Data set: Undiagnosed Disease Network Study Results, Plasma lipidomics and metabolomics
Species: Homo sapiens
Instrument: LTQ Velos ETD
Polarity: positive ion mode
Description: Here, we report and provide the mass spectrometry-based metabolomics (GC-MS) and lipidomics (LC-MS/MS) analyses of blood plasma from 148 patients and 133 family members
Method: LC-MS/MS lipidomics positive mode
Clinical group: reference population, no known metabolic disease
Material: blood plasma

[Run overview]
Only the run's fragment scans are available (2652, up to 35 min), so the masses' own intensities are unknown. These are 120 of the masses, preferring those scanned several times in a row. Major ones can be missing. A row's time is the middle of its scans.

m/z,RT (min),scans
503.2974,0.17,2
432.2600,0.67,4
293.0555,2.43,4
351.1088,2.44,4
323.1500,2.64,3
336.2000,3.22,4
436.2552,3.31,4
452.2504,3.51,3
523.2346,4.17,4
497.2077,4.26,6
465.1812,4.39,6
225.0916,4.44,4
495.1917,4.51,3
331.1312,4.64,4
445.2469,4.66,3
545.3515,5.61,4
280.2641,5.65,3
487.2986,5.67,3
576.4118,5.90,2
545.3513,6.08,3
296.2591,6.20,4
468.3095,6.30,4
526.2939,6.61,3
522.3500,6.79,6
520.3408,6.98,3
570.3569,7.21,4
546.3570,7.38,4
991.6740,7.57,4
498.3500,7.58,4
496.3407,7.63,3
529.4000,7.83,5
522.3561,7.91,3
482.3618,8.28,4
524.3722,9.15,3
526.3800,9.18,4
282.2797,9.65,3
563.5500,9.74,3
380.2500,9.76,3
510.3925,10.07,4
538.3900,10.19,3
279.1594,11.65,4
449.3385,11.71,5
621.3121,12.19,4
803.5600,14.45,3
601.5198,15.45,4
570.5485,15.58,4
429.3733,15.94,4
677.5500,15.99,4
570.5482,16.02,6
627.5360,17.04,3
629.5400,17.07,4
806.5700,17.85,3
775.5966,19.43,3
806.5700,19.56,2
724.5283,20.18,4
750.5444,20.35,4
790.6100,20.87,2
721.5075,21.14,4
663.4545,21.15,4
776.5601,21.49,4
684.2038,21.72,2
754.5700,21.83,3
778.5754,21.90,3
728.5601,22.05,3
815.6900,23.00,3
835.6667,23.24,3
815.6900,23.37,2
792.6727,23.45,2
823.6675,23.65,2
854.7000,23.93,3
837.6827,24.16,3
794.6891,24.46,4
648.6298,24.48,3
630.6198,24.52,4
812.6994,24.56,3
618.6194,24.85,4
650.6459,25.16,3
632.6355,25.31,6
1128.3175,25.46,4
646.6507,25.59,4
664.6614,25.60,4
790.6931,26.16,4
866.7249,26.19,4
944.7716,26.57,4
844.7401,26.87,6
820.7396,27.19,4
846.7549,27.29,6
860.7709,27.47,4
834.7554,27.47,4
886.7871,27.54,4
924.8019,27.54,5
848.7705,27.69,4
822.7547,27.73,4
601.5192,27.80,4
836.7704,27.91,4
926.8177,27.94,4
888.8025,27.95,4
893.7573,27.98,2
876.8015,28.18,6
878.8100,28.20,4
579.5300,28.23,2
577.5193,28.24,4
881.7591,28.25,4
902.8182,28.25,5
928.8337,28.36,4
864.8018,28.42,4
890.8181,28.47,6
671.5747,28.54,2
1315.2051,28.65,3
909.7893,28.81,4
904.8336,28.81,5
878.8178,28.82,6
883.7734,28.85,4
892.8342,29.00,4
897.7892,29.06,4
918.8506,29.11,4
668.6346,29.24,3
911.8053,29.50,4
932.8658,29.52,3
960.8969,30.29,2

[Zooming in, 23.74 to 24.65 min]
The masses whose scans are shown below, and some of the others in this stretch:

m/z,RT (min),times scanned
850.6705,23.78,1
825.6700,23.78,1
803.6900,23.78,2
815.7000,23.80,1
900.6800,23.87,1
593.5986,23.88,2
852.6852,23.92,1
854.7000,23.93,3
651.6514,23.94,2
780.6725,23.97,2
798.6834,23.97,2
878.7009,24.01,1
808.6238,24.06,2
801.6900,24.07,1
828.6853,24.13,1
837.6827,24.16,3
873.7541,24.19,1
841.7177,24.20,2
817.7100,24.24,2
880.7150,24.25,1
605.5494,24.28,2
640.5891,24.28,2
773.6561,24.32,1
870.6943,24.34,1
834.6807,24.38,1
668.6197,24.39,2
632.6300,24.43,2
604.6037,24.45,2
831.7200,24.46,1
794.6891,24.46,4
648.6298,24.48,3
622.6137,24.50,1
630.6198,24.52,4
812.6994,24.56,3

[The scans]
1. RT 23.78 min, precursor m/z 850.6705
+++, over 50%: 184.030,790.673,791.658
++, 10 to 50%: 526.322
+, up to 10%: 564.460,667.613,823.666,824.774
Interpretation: Likely the lipid PC O-42:5 (C50H92NO7P, [M+H]+). A better scan would help confirm this.

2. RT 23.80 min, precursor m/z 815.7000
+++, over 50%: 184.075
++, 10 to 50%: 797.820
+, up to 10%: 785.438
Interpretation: Lipid: SM 42:1;O2 (C47H95N2O6P, [M+H]+).

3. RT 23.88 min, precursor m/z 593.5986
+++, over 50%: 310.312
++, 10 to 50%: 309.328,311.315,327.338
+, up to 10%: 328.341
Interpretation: Fragment formulas: 327.338 C20H43N2O+, 310.312 C20H40NO+, 309.328 C20H41N2+. Likely CCCCCCCCCCCCCCCCCC(=O)NCCNC(=O)CCCCCCCCCCCCCCCCC or a close isomer (C38H76N2O2, [M+H]+).

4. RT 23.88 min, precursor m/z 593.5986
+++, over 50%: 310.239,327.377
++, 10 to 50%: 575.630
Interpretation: Tentative composition C38H77N2O2+. A better scan would help confirm this. Some main peaks are unassigned, so the spectrum may be mixed.

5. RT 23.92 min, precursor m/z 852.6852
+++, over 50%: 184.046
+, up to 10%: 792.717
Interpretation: Tentative composition C50H95NO7P+. A better scan would help confirm this.

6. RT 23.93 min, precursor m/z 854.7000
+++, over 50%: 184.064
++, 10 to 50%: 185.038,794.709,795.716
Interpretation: Tentative composition C50H97NO7P+. A better scan would help confirm this.

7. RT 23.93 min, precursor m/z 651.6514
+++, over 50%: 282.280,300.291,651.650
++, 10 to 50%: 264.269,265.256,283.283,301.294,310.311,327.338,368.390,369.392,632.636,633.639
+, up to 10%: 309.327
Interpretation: Likely inorganic or metal-containing ion. A better scan would help confirm this.

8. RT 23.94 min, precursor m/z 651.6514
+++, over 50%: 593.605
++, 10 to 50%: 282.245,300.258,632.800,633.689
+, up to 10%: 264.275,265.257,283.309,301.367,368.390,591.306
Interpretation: Likely inorganic or metal-containing ion. A better scan would help confirm this.

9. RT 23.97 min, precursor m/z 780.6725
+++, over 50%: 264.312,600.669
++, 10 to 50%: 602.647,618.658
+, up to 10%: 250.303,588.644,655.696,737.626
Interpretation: Ion formula C47H90NO7+; adduct and structure open. A better scan would help confirm this.

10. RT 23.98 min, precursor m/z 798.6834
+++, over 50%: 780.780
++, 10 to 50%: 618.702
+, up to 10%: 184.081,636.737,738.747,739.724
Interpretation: Ion formula C47H92NO8+; adduct and structure open. A better scan would help confirm this. Some main peaks are unassigned, so the spectrum may be mixed.

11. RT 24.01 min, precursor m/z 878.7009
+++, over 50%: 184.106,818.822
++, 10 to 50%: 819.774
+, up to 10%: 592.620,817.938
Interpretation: Tentative composition C52H97NO7P+. Some main peaks are unassigned, so the spectrum may be mixed.

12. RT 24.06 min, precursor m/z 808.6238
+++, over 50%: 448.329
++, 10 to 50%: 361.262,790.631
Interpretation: Ion formula C47H87NO7P+; adduct and structure open. A better scan would help confirm this.

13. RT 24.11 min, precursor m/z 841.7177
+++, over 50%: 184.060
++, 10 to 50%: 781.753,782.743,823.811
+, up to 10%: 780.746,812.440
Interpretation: Tentative composition C49H98N2O6P+. A better scan would help confirm this.

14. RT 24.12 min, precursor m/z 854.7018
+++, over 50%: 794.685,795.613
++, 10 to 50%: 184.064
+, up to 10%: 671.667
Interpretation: Tentative composition C50H97NO7P+. A better scan would help confirm this.

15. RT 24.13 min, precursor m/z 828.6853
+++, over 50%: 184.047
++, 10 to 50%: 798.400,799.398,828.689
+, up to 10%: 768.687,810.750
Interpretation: Ion formula C48H95NO7P+; adduct and structure open. A better scan would help confirm this.

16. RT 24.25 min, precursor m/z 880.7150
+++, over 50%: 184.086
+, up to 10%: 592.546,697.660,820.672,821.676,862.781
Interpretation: Tentative composition C52H99NO7P+. A better scan would help confirm this.

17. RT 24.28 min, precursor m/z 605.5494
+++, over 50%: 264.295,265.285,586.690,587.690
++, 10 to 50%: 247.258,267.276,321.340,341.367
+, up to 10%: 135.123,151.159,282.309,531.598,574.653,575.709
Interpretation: Ion formula C39H73O4+; adduct and structure open. A better scan would help confirm this.

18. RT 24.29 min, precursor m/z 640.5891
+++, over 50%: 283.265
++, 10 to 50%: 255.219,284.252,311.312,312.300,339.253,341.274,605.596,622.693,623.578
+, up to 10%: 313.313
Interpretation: Assigned ions: 339.253 C20H35O4+, 283.265 C18H35O2+. Tentative composition C39H78NO5+.

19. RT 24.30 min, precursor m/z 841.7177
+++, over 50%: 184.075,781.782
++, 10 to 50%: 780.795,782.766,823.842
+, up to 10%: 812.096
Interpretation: Tentative composition C49H98N2O6P+. A better scan would help confirm this. Some main peaks are unassigned, so the spectrum may be mixed.

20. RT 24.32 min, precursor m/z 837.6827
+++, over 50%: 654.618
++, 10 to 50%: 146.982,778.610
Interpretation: Neutral losses: C3H9N to 778.610. Fragments: 778.610 C44H86NNaO6P+, 146.982 C2H5NaO4P+. Likely the lipid SM 42:1;O2 (C47H95N2O6P, [M+Na]+).

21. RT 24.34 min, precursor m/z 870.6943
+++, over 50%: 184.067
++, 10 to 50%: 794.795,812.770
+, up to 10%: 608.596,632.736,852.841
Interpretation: Tentative composition C50H97NO8P+. Some main peaks are unassigned, so the spectrum may be mixed.

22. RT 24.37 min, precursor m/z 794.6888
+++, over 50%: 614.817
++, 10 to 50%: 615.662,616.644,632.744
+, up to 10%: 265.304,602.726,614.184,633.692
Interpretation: Ion formula C48H92NO7+; adduct and structure open. A better scan would help confirm this. Some main peaks are unassigned, so the spectrum may be mixed.

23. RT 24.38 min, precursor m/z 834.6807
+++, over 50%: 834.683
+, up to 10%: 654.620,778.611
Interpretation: Lipid HexCer 42:1;O2 (C48H93NO8, [M+Na]+); chains and positions are not fixed. This ion alone may not settle the call.

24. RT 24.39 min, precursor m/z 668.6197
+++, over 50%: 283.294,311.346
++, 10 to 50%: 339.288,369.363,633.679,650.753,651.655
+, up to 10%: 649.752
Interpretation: Ion formula C41H82NO5+; adduct and structure open. A better scan would help confirm this. Some main peaks are unassigned, so the spectrum may be mixed.

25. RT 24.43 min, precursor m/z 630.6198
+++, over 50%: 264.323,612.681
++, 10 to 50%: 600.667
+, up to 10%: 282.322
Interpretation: Ion formula C42H80NO2+; adduct and structure open. A better scan would help confirm this. Some main peaks are unassigned, so the spectrum may be mixed.

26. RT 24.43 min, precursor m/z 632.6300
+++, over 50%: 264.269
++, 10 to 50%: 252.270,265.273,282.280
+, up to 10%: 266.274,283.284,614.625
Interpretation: Likely inorganic or metal-containing ion. A better scan would help confirm this.

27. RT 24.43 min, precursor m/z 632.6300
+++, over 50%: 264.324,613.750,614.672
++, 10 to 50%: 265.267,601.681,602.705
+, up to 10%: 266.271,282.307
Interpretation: Likely inorganic or metal-containing ion. A better scan would help confirm this.

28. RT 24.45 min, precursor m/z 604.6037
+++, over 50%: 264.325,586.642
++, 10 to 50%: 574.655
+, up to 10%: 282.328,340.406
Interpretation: Tentative composition C40H78NO2+. A better scan would help confirm this. Some main peaks are unassigned, so the spectrum may be mixed.

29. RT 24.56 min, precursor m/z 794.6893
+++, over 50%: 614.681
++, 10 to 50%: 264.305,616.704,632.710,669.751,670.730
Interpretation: Ion formula C48H92NO7+; adduct and structure open. A better scan would help confirm this.

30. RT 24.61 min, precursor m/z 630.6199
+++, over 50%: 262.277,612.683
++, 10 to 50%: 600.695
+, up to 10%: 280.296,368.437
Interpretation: Ion formula C42H80NO2+; adduct and structure open. A better scan would help confirm this. Some main peaks are unassigned, so the spectrum may be mixed.

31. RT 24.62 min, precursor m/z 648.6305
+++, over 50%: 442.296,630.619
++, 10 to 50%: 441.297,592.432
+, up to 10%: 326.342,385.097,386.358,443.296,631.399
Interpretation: Neutral losses: H2O to 630.619. Peaks explained: 630.619 C42H80NO2+, 326.342 C21H44NO+. Likely the lipid Cer 42:2;O2 (C42H81NO3, [M+H]+).

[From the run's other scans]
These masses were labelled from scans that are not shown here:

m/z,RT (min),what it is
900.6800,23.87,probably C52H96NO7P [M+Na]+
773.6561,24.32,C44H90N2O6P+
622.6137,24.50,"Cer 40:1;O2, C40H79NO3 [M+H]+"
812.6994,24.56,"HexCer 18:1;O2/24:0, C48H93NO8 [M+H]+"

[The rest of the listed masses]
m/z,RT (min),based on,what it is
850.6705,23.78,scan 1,"likely PC O-42:5, C50H92NO7P [M+H]+"
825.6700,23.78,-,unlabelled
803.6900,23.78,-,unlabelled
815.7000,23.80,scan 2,"SM 42:1;O2, C47H95N2O6P [M+H]+"
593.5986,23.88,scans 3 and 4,"likely CCCCCCCCCCCCCCCCCC(=O)NCCNC(=O)CCCCCCCCCCCCCCCCC or an isomer, C38H76N2O2 [M+H]+, usually a lab contaminant"
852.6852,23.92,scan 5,tentatively C50H95NO7P+
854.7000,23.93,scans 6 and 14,tentatively C50H97NO7P+
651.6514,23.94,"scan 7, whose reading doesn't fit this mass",unlabelled
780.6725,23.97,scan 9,probably C47H90NO7+
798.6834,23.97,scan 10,probably C47H92NO8+ (the spectrum may be mixed)
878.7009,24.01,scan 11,tentatively C52H97NO7P+ (the spectrum may be mixed)
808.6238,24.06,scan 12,probably C47H87NO7P+
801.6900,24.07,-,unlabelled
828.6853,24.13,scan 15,probably C48H95NO7P+
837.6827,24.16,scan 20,"likely SM 42:1;O2, C47H95N2O6P [M+Na]+"
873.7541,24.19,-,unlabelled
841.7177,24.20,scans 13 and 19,tentatively C49H98N2O6P+
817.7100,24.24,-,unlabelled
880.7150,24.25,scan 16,tentatively C52H99NO7P+
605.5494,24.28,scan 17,probably C39H73O4+
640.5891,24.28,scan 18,tentatively C39H78NO5+
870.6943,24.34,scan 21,tentatively C50H97NO8P+ (the spectrum may be mixed)
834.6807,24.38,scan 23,"likely HexCer 42:1;O2, C48H93NO8 [M+Na]+"
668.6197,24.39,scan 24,probably C41H82NO5+ (the spectrum may be mixed)
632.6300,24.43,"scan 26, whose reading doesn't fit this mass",unlabelled
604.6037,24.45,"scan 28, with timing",probably [M+H-H2O]+ of the molecule that gives 622.6137 (Cer 40:1;O2)
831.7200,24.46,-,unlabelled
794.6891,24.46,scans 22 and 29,probably C48H92NO7+ (the spectrum may be mixed)
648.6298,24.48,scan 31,"likely Cer 42:2;O2, C42H81NO3 [M+H]+"
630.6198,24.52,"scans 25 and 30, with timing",probably [M+H-H2O]+ of the molecule that gives 648.6298 (likely Cer 42:2;O2)

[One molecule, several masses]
- At 24.48 min, 2 masses probably come from one molecule, likely Cer 42:2;O2 (C42H81NO3): 648.6298 [M+H]+ and 630.6198 [M+H-H2O]+.
- At 24.50 min, 2 masses probably come from one molecule, Cer 40:1;O2 (C40H79NO3): 622.6137 [M+H]+ and 604.6037 [M+H-H2O]+.